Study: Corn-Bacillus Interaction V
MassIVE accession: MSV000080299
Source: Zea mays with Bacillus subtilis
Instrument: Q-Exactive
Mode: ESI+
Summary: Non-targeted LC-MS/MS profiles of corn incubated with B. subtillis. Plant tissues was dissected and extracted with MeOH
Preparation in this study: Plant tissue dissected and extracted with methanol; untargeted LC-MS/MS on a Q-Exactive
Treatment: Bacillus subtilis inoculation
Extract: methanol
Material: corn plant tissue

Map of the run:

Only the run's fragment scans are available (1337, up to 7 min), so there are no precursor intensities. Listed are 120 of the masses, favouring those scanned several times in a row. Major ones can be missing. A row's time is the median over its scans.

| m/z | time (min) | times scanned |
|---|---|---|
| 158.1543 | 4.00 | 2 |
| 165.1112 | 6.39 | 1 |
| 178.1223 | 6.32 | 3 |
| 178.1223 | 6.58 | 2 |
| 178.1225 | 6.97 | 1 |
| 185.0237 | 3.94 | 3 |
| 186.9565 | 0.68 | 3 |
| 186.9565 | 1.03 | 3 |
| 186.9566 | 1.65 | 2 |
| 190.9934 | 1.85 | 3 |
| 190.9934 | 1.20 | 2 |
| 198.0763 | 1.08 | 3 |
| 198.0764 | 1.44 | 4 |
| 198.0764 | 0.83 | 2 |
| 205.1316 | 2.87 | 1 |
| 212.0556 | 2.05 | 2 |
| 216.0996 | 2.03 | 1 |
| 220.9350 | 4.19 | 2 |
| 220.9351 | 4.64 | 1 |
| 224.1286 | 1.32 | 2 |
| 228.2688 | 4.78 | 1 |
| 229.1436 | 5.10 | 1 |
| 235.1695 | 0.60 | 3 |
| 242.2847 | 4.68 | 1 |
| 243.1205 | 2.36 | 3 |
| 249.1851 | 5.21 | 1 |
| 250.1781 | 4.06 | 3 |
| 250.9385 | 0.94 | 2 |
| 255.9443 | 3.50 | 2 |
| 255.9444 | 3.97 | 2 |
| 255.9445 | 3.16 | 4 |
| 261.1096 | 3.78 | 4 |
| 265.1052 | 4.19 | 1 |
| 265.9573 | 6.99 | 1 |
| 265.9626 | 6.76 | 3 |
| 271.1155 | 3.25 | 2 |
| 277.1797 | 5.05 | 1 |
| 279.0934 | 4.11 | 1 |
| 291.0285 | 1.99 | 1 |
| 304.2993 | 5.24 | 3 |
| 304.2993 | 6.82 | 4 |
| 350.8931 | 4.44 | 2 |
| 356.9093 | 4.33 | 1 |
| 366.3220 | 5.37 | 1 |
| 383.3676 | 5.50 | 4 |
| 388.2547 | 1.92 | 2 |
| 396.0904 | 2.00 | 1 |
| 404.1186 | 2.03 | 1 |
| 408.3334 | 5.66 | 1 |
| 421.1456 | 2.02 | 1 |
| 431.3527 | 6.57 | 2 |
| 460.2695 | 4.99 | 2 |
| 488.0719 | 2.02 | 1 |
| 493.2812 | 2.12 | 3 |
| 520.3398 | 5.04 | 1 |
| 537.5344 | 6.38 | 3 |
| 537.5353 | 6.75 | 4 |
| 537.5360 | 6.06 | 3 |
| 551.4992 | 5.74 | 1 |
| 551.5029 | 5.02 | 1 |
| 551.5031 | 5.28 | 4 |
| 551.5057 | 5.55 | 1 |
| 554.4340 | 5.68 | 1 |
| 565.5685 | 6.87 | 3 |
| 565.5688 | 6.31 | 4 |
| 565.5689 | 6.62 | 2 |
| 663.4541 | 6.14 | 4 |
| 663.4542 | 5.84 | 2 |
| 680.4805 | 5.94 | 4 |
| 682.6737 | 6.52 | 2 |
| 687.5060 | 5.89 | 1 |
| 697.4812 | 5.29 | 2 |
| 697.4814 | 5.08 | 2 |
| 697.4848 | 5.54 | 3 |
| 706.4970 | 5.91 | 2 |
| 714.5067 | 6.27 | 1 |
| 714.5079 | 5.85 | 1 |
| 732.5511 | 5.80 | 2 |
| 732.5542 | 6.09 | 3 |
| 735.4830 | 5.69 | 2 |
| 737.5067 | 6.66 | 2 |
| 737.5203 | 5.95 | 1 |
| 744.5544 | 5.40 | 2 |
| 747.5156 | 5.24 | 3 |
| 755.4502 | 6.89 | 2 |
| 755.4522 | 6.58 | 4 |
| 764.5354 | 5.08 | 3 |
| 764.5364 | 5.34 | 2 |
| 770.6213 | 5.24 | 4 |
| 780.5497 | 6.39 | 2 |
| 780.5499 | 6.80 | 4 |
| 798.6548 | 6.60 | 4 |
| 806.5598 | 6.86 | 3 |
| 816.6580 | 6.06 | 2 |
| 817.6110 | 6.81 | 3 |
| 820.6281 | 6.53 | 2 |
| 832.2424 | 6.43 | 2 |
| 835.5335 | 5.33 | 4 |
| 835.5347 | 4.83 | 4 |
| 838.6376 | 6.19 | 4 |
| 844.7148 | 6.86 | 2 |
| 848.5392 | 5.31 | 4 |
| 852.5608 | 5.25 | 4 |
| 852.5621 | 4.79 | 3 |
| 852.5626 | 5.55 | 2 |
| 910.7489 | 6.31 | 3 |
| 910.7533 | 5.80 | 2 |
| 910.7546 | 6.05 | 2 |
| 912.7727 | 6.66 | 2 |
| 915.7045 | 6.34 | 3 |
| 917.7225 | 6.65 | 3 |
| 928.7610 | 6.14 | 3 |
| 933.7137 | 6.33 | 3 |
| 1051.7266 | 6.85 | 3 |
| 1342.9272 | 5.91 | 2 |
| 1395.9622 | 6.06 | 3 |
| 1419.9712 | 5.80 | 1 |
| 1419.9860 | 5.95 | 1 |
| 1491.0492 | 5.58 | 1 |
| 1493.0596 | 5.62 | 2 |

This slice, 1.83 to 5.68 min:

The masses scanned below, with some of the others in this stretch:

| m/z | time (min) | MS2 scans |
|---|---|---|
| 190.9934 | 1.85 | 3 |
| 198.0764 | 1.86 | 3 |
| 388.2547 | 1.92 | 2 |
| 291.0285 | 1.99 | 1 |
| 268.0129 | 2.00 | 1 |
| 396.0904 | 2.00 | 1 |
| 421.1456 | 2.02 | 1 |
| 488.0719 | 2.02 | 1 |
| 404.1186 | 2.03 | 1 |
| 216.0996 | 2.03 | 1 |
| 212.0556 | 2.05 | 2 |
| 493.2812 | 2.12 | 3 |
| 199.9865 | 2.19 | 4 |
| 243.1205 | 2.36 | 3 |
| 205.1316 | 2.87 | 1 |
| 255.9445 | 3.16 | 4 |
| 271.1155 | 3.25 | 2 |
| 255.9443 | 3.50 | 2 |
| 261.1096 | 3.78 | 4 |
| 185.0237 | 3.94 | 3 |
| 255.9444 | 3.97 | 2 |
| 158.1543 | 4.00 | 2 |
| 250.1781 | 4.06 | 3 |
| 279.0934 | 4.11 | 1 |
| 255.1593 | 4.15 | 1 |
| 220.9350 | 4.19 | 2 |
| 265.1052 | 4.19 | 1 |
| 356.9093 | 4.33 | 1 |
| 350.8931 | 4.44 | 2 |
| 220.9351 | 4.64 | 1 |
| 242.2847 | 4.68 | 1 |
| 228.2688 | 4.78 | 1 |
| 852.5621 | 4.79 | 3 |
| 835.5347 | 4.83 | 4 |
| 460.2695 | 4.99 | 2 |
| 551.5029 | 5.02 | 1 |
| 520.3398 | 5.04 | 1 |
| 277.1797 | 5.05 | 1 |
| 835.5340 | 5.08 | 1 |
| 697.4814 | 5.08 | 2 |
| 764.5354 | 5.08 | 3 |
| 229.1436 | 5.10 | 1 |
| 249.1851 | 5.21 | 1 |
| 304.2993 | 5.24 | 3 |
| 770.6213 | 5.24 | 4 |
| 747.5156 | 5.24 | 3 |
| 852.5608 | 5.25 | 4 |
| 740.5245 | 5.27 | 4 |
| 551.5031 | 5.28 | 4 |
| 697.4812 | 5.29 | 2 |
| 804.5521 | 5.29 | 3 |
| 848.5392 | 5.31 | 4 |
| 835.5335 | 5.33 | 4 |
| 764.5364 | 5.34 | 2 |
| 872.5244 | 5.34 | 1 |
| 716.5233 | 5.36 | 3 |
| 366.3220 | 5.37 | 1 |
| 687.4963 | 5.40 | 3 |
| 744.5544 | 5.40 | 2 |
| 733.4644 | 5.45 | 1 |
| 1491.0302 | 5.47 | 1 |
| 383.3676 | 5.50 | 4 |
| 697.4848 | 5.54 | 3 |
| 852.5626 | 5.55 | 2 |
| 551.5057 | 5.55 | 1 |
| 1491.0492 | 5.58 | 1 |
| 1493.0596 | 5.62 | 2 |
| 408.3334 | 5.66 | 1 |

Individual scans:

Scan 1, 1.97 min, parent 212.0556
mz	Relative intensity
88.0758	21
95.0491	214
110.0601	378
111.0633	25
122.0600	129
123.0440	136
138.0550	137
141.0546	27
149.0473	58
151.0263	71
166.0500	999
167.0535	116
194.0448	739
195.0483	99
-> [M+H]+ of C9H9NO5, probably DIMBOA, COc1ccc2c(c1)OC(O)C(=O)N2O. Class: Benzoxazines.
Ranked candidates for C9H9NO5 [M+H]+: DIMBOA, COc1ccc2c(c1)OC(O)C(=O)N2O (79%) | none of these (21%)
Peak formulas, by exact mass: 95.0491: C6H7O+ | 110.0601: C6H8NO+ | 122.0600: C7H8NO+ | 123.0440: C7H7O2+ | 138.0550: C7H8NO2+ | 166.0500: C8H8NO3+ | 194.0448: C9H8NO4+

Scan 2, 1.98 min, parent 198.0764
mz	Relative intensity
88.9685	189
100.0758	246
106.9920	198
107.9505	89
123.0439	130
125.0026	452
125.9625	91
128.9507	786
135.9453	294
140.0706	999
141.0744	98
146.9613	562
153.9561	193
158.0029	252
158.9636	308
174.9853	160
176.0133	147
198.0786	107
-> Best ion formula, uncertain: C9H12NO4+. The call may need more than this one scan. Some main peaks are unassigned, so the spectrum may be mixed.

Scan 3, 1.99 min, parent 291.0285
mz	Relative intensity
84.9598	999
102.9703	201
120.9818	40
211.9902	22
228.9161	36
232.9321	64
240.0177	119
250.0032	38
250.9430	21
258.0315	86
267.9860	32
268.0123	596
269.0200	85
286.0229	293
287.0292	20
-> Likely calcium adduct ion: CaC11H11N2O5+.

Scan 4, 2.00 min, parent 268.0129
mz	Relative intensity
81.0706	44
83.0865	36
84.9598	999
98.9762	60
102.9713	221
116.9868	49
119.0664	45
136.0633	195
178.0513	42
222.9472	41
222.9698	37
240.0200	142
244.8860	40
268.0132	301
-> Reads as inorganic or metal-containing ion.

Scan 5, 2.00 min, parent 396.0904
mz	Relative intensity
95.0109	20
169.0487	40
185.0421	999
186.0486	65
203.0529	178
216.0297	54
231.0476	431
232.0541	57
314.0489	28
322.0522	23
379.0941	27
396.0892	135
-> Likely DIMBOA + O-Hex, COc1ccc2c(c1)OC(OC1OC(CO)C(O)C(O)C1O)C(=O)N2O or a close isomer (C15H19NO10, [M+Na]+).
Peak formulas, by exact mass: 185.0421: C6H10NaO5+ | 203.0529: C6H12NaO6+ | 216.0297: C11H6NO4+ | 231.0476: C7H12NaO7+ | 396.0892: C15H19NNaO10+ precursor

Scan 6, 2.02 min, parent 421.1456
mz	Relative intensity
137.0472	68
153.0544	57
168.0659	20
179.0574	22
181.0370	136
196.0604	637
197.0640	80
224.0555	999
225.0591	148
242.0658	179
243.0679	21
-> Likely COc1ccc2c(c1OC)OC(OC1OC(CO)C(O)C(O)C1O)C(=O)N2O or a close isomer (C16H21NO11, [M+NH4]+). Class: Organooxygen compounds.
Peak formulas, by exact mass: 153.0544: C8H9O3+ | 181.0370: C8H7NO4+• | 196.0604: C9H10NO4+ | 224.0555: C10H10NO5+ | 242.0658: C10H12NO6+

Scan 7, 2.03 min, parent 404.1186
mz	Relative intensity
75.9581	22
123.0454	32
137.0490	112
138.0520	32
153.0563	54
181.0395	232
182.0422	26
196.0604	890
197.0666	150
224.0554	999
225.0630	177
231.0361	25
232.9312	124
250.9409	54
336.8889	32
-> Appears at about the same time as scan 6, and together they fit one molecule, C16H21NO11, as [M+NH4]+ there and [M+H]+ here. Tentatively COc1ccc2c(c1OC)OC(OC1OC(CO)C(O)C(O)C1O)C(=O)N2O or a related isomer (C16H21NO11, [M+H]+). Class: Organooxygen compounds.
Peak formulas, by exact mass: 196.0604: C9H10NO4+ | 224.0554: C10H10NO5+ | 225.0630: C10H11NO5+•

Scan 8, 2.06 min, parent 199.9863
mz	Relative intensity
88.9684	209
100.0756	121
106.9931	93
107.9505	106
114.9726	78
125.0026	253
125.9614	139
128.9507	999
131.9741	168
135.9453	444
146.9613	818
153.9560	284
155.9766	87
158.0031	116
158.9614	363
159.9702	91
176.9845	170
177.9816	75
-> Reads as inorganic or metal-containing ion.

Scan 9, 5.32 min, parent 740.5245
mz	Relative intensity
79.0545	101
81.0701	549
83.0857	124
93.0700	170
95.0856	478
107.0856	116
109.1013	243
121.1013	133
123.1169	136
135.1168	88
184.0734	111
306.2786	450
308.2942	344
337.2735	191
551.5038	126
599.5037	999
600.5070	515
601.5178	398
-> The ion is C41H75NO8P+. Class: Glycerophospholipids.
Peak formulas, by exact mass: 79.0545: C6H7+ | 81.0701: C6H9+ | 83.0857: C6H11+ | 93.0700: C7H9+ | 95.0856: C7H11+ | 107.0856: C8H11+ | 109.1013: C8H13+ | 121.1013: C9H13+ | 123.1169: C9H15+ | 135.1168: C10H15+ | 184.0734: C5H15NO4P+ | 306.2786: C20H36NO+ | 308.2942: C20H38NO+ | 337.2735: C21H37O3+ | 551.5038: C35H67O4+ | 599.5037: C39H67O4+ | 601.5178: C39H69O4+

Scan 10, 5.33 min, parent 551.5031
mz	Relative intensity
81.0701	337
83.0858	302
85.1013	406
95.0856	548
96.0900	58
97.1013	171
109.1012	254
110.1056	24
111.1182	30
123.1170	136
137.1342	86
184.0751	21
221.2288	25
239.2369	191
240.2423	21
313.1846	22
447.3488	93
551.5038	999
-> The ion is C35H67O4+. Class: Glycerolipids.
Peak formulas, by exact mass: 81.0701: C6H9+ | 83.0858: C6H11+ | 85.1013: C6H13+ | 95.0856: C7H11+ | 97.1013: C7H13+ | 109.1012: C8H13+ | 123.1170: C9H15+ | 239.2369: C16H31O+ | 551.5038: C35H67O4+ precursor

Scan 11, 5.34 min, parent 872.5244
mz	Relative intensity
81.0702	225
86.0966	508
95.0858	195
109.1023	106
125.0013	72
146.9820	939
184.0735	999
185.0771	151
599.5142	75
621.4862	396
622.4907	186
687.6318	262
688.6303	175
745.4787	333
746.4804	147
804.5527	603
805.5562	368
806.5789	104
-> Best ion formula, uncertain: C43H80NNaO13P+. This ion alone may not settle the call.
Peak formulas, by exact mass: 81.0702: C6H9+ | 86.0966: C5H12N+ | 95.0858: C7H11+ | 146.9820: C2H5NaO4P+

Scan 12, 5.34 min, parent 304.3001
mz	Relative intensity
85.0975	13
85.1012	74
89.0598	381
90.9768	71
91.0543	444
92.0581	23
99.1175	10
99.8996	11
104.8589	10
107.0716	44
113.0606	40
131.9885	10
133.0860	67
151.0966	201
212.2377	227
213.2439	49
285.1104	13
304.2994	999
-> Benzododecinium, CCCCCCCCCCCC[N+](C)(C)Cc1ccccc1 or a close isomer (C21H38N, [M]+).

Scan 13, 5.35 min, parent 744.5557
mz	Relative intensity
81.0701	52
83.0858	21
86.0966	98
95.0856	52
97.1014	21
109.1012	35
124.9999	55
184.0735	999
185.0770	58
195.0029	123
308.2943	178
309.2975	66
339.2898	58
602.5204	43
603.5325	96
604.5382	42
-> The ion is C41H79NO8P+. Class: Glycerophospholipids.
Peak formulas, by exact mass: 81.0701: C6H9+ | 86.0966: C5H12N+ | 95.0856: C7H11+ | 124.9999: C2H6O4P+ | 184.0735: C5H15NO4P+ | 308.2943: C20H38NO+ | 339.2898: C21H39O3+ | 603.5325: C39H71O4+

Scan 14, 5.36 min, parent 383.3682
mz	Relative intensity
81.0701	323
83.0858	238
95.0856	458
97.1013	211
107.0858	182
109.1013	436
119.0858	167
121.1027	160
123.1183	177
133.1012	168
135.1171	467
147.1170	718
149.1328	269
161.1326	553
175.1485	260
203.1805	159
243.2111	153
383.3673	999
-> The ion is C28H47+. Class: Steroids and steroid derivatives.
Ranked candidates: Campesterol, CC(C)C(C)CCC(C)C1CCC2C3CC=C4CC(O)CCC4(C)C3CCC12C as [M+H-H2O]+ (26%) | 6alpha-hydroxycampestanol, CC(C)C(C)CCC(C)C1CCC2C3CC(O)C4CC(O)CCC4(C)C3CCC12C as [M+H-2H2O]+ (4%) | none of these (70%)
Peak formulas, by exact mass: 81.0701: C6H9+ | 83.0858: C6H11+ | 95.0856: C7H11+ | 97.1013: C7H13+ | 107.0858: C8H11+ | 109.1013: C8H13+ | 119.0858: C9H11+ | 133.1012: C10H13+ | 135.1171: C10H15+ | 147.1170: C11H15+ | 149.1328: C11H17+ | 161.1326: C12H17+ | 175.1485: C13H19+ | 203.1805: C15H23+ | 243.2111: C18H27+ | 383.3673: C28H47+ precursor

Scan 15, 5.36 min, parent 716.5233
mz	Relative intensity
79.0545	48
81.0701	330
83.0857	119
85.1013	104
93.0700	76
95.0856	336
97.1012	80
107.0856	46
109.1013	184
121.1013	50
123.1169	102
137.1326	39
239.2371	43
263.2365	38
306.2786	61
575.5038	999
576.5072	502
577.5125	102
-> Level 3: PE 34:2 | C39H74NO8P | [M+H]+. Sum composition; the individual chains are not resolved.
Peak formulas, by exact mass: 79.0545: C6H7+ | 81.0701: C6H9+ | 83.0857: C6H11+ | 85.1013: C6H13+ | 93.0700: C7H9+ | 95.0856: C7H11+ | 97.1012: C7H13+ | 107.0856: C8H11+ | 109.1013: C8H13+ | 121.1013: C9H13+ | 123.1169: C9H15+ | 239.2371: C16H31O+ | 306.2786: C20H36NO+ | 575.5038: C37H67O4+

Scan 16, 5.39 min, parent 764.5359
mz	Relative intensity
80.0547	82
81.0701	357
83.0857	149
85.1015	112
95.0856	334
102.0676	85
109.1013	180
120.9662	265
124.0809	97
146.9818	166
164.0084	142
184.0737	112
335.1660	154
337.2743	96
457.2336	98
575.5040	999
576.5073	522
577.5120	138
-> By mass alone: 109.1013 C8H13+, 95.0856 C7H11+, 85.1015 C6H13+, 83.0857 C6H11+, 81.0701 C6H9+.

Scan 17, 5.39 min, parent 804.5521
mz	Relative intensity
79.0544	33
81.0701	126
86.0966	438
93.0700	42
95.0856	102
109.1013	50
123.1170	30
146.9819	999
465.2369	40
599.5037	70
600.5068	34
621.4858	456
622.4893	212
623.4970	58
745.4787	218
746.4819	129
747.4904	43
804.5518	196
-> The ion is C44H80NNaO8P+. Class: Glycerophospholipids.
Peak formulas, by exact mass: 81.0701: C6H9+ | 86.0966: C5H12N+ | 93.0700: C7H9+ | 95.0856: C7H11+ | 109.1013: C8H13+ | 146.9819: C2H5NaO4P+ | 745.4787: C41H71NaO8P+ | 746.4819: C41H72NaO8P+• | 747.4904: C41H73NaO8P+ | 804.5518: C44H80NNaO8P+ precursor

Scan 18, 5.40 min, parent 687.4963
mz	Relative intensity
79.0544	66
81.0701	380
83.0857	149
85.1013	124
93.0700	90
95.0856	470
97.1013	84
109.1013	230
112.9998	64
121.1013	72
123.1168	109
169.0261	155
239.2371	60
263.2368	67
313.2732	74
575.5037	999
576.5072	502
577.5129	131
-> Likely formula C38H71O8P ([M+H]+, ion C38H72O8P+). Class: Glycerophospholipids.
Peak formulas, by exact mass: 79.0544: C6H7+ | 81.0701: C6H9+ | 83.0857: C6H11+ | 85.1013: C6H13+ | 93.0700: C7H9+ | 95.0856: C7H11+ | 97.1013: C7H13+ | 109.1013: C8H13+ | 112.9998: CH6O4P+ | 121.1013: C9H13+ | 123.1168: C9H15+ | 169.0261: C4H10O5P+ | 239.2371: C16H31O+ | 263.2368: C18H31O+ | 313.2732: C19H37O3+ | 575.5037: C37H67O4+

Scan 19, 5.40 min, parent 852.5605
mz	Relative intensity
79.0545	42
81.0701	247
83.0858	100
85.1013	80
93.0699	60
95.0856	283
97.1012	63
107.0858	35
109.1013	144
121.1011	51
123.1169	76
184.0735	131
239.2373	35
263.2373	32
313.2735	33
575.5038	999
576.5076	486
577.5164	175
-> phosphatidylinositol; PI 34:2; C43H79O13P; [M+NH4]+.
Peak formulas, by exact mass: 79.0545: C6H7+ | 81.0701: C6H9+ | 83.0858: C6H11+ | 85.1013: C6H13+ | 93.0699: C7H9+ | 95.0856: C7H11+ | 97.1012: C7H13+ | 109.1013: C8H13+ | 121.1011: C9H13+ | 123.1169: C9H15+ | 575.5038: C37H67O4+ | 577.5164: C37H69O4+

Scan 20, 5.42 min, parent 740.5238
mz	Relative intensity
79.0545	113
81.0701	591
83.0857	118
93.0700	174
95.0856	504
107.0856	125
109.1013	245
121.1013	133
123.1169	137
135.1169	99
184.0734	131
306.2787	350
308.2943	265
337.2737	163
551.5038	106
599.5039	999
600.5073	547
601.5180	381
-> The ion is C41H75NO8P+. Class: Glycerophospholipids.
Peak formulas, by exact mass: 79.0545: C6H7+ | 81.0701: C6H9+ | 83.0857: C6H11+ | 93.0700: C7H9+ | 95.0856: C7H11+ | 107.0856: C8H11+ | 109.1013: C8H13+ | 121.1013: C9H13+ | 123.1169: C9H15+ | 135.1169: C10H15+ | 184.0734: C5H15NO4P+ | 306.2787: C20H36NO+ | 308.2943: C20H38NO+ | 337.2737: C21H37O3+ | 551.5038: C35H67O4+ | 599.5039: C39H67O4+ | 601.5180: C39H69O4+

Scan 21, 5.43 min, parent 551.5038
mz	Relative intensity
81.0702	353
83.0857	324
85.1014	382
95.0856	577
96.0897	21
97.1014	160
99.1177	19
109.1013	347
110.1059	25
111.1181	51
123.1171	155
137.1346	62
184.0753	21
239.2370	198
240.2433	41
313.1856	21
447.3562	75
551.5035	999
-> Best ion formula, uncertain: C35H67O4+.
Peak formulas, by exact mass: 81.0702: C6H9+ | 83.0857: C6H11+ | 85.1014: C6H13+ | 95.0856: C7H11+ | 97.1014: C7H13+ | 109.1013: C8H13+ | 123.1171: C9H15+ | 239.2370: C16H31O+ | 551.5035: C35H67O4+ precursor

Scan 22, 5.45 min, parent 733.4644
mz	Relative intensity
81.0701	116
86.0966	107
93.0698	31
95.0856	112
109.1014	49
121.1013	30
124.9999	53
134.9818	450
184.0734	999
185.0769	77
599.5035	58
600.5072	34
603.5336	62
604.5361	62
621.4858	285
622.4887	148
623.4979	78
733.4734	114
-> By mass alone: 95.0856 C7H11+, 86.0966 C5H12N+, 81.0701 C6H9+.

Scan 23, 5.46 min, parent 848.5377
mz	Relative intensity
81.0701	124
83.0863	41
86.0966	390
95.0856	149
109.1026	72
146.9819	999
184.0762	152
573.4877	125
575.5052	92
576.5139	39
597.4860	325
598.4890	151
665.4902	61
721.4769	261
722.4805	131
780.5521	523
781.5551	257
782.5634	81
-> Best ion formula, uncertain: C45H80NNaO10P+. This ion alone may not settle the call.
Peak formulas, by exact mass: 81.0701: C6H9+ | 83.0863: C6H11+ | 86.0966: C5H12N+ | 95.0856: C7H11+ | 146.9819: C2H5NaO4P+ | 184.0762: C12H10NO+ | 575.5052: C37H67O4+

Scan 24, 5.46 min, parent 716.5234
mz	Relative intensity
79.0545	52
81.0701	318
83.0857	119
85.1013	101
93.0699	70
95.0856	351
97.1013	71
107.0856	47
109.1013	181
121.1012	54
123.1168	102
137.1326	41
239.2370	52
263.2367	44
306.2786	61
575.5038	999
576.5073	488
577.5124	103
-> Level 3: PE 34:2 | C39H74NO8P | [M+H]+. Sum composition; the individual chains are not resolved.
Peak formulas, by exact mass: 79.0545: C6H7+ | 81.0701: C6H9+ | 83.0857: C6H11+ | 85.1013: C6H13+ | 93.0699: C7H9+ | 95.0856: C7H11+ | 97.1013: C7H13+ | 107.0856: C8H11+ | 109.1013: C8H13+ | 121.1012: C9H13+ | 123.1168: C9H15+ | 137.1326: C10H17+ | 239.2370: C16H31O+ | 263.2367: C18H31O+ | 306.2786: C20H36NO+ | 575.5038: C37H67O4+

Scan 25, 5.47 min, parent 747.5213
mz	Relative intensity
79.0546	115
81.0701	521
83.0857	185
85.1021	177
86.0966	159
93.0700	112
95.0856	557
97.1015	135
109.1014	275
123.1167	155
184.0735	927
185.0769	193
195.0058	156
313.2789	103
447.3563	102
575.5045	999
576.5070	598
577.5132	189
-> By mass alone: 123.1167 C9H15+, 109.1014 C8H13+, 97.1015 C7H13+, 95.0856 C7H11+, 93.0700 C7H9+, 86.0966 C5H12N+, 85.1021 C6H13+, 83.0857 C6H11+, 81.0701 C6H9+, 79.0546 C6H7+.

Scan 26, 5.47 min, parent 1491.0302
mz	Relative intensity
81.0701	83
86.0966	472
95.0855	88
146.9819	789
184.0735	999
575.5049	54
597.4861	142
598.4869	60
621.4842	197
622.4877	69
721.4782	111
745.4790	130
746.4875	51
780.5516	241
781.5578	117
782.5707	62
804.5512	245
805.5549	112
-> By mass alone: 95.0855 C7H11+, 86.0966 C5H12N+, 81.0701 C6H9+.

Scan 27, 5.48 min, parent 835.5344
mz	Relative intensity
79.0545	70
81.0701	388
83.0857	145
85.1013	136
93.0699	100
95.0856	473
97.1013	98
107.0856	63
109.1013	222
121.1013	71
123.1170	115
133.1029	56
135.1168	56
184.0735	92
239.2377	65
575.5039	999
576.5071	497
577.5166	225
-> Appears at about the same time as scan 19, and the two masses fit one molecule, C43H79O13P, as [M+NH4]+ there and [M+H]+ here. So this ion is probably C43H80O13P+.
Peak formulas, by exact mass: 79.0545: C6H7+ | 81.0701: C6H9+ | 83.0857: C6H11+ | 85.1013: C6H13+ | 93.0699: C7H9+ | 95.0856: C7H11+ | 97.1013: C7H13+ | 107.0856: C8H11+ | 109.1013: C8H13+ | 121.1013: C9H13+ | 123.1170: C9H15+ | 135.1168: C10H15+ | 239.2377: C16H31O+ | 575.5039: C37H67O4+ | 577.5166: C37H69O4+

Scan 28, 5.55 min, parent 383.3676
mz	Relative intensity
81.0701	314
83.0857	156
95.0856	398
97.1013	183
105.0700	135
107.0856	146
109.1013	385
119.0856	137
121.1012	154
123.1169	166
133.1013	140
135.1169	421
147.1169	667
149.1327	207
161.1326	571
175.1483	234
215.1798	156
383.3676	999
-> The ion is C28H47+. Class: Steroids and steroid derivatives.
Ranked candidates: Campesterol, CC(C)C(C)CCC(C)C1CCC2C3CC=C4CC(O)CCC4(C)C3CCC12C as [M+H-H2O]+ (26%) | 6alpha-hydroxycampestanol, CC(C)C(C)CCC(C)C1CCC2C3CC(O)C4CC(O)CCC4(C)C3CCC12C as [M+H-2H2O]+ (4%) | none of these (70%)
Peak formulas, by exact mass: 81.0701: C6H9+ | 83.0857: C6H11+ | 95.0856: C7H11+ | 97.1013: C7H13+ | 105.0700: C8H9+ | 107.0856: C8H11+ | 109.1013: C8H13+ | 119.0856: C9H11+ | 121.1012: C9H13+ | 123.1169: C9H15+ | 133.1013: C10H13+ | 135.1169: C10H15+ | 147.1169: C11H15+ | 149.1327: C11H17+ | 161.1326: C12H17+ | 175.1483: C13H19+ | 215.1798: C16H23+ | 383.3676: C28H47+ precursor

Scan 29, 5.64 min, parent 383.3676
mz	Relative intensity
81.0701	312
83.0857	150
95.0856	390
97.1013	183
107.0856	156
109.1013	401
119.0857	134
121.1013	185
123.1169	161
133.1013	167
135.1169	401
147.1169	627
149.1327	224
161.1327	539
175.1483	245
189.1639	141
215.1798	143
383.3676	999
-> The ion is C28H47+. Class: Steroids and steroid derivatives.
Ranked candidates: Campesterol, CC(C)C(C)CCC(C)C1CCC2C3CC=C4CC(O)CCC4(C)C3CCC12C as [M+H-H2O]+ (26%) | 6alpha-hydroxycampestanol, CC(C)C(C)CCC(C)C1CCC2C3CC(O)C4CC(O)CCC4(C)C3CCC12C as [M+H-2H2O]+ (4%) | none of these (70%)
Peak formulas, by exact mass: 81.0701: C6H9+ | 83.0857: C6H11+ | 95.0856: C7H11+ | 97.1013: C7H13+ | 107.0856: C8H11+ | 109.1013: C8H13+ | 119.0857: C9H11+ | 121.1013: C9H13+ | 123.1169: C9H15+ | 133.1013: C10H13+ | 135.1169: C10H15+ | 147.1169: C11H15+ | 149.1327: C11H17+ | 161.1327: C12H17+ | 175.1483: C13H19+ | 189.1639: C14H21+ | 215.1798: C16H23+ | 383.3676: C28H47+ precursor

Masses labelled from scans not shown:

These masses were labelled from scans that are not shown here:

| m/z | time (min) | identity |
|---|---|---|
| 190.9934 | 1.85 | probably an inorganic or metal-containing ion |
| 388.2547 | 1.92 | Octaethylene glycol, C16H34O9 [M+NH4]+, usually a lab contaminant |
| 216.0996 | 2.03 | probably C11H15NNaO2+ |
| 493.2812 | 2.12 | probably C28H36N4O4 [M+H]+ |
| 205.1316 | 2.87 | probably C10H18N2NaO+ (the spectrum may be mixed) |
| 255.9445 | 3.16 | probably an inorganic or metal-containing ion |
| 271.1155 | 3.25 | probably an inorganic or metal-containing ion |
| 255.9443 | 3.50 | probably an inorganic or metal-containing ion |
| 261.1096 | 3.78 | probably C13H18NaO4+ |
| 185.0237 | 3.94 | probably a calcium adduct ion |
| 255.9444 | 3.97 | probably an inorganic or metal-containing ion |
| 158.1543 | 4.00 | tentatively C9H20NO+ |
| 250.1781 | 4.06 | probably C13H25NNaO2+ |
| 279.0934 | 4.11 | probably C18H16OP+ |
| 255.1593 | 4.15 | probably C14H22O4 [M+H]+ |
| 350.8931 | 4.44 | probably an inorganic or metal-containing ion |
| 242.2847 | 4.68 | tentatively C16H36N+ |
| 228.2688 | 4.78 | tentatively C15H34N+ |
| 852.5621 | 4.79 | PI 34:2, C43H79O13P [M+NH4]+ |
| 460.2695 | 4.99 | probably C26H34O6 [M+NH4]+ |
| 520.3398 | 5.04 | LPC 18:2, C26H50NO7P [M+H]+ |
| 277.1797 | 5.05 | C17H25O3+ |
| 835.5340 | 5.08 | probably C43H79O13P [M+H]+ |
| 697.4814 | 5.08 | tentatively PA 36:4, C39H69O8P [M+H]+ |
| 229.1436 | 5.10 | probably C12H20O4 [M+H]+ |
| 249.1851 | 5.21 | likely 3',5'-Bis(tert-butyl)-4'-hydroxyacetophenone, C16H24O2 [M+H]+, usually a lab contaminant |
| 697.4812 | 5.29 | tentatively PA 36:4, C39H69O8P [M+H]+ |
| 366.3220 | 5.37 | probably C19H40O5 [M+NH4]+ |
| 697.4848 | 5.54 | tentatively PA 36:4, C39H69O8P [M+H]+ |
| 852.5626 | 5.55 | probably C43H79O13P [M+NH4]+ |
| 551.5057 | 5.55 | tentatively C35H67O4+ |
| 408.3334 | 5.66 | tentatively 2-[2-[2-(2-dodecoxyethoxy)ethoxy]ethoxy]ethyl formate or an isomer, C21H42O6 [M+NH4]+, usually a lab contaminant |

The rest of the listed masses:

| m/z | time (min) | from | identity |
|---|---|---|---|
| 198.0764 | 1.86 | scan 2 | tentatively C9H12NO4+ (the spectrum may be mixed) |
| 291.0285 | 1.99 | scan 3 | probably a calcium adduct ion |
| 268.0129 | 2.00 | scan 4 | probably an inorganic or metal-containing ion |
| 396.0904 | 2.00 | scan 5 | likely DIMBOA + O-Hex or an isomer, C15H19NO10 [M+Na]+ |
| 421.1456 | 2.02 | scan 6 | likely COc1ccc2c(c1OC)OC(OC1OC(CO)C(O)C(O)C1O)C(=O)N2O or an isomer, C16H21NO11 [M+NH4]+ |
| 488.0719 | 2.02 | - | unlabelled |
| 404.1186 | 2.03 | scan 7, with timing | probably [M+H]+ of the molecule that gives 421.1456 (C16H21NO11) |
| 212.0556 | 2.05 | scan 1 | likely DIMBOA, C9H9NO5 [M+H]+ |
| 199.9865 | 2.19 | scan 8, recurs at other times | probably an inorganic or metal-containing ion (perhaps background, or a peak's tail) |
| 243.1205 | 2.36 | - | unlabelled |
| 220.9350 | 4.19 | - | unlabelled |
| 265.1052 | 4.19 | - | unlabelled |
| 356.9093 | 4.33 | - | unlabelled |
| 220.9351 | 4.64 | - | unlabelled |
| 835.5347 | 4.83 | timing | probably [M+H]+ of the molecule that gives 852.5621 (PI 34:2) |
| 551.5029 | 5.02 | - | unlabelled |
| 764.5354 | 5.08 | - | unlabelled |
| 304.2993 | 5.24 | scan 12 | likely Benzododecinium or an isomer, C21H38N [M]+, usually a lab contaminant |
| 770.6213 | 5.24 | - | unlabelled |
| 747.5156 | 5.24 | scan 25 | unlabelled |
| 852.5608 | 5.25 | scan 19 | PI 34:2, C43H79O13P [M+NH4]+ |
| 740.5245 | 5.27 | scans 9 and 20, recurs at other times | C41H75NO8P+ (perhaps background, or a peak's tail) |
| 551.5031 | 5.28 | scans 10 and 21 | C35H67O4+ |
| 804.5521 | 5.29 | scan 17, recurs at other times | C44H80NNaO8P+ (perhaps background, or a peak's tail) |
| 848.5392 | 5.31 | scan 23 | tentatively C45H80NNaO10P+ |
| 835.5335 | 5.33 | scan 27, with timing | probably [M+H]+ of the molecule that gives 852.5608 (PI 34:2) |
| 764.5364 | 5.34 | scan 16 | unlabelled |
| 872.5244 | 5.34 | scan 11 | tentatively C43H80NNaO13P+ |
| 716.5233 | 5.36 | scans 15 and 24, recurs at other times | PE 34:2, C39H74NO8P [M+H]+ (perhaps background, or a peak's tail) |
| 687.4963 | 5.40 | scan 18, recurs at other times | probably C38H71O8P [M+H]+ (perhaps background, or a peak's tail) |
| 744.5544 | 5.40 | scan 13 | C41H79NO8P+ |
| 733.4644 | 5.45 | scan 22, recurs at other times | unlabelled (perhaps background, or a peak's tail) |
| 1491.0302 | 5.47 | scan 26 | unlabelled |
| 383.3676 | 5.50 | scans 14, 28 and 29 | C28H47+ |
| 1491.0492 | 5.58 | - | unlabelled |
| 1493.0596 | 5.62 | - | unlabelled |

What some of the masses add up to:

- At 2.02 min, 2 masses probably come from one molecule, likely COc1ccc2c(c1OC)OC(OC1OC(CO)C(O)C(O)C1O)C(=O)N2O or an isomer (C16H21NO11): 421.1456 [M+NH4]+ and 404.1186 [M+H]+.
- At 4.79 min, 2 masses probably come from one molecule, PI 34:2 (C43H79O13P): 852.5621 [M+NH4]+ and 835.5347 [M+H]+.
- At 5.25 min, 2 masses probably come from one molecule, PI 34:2 (C43H79O13P): 852.5608 [M+NH4]+ and 835.5335 [M+H]+.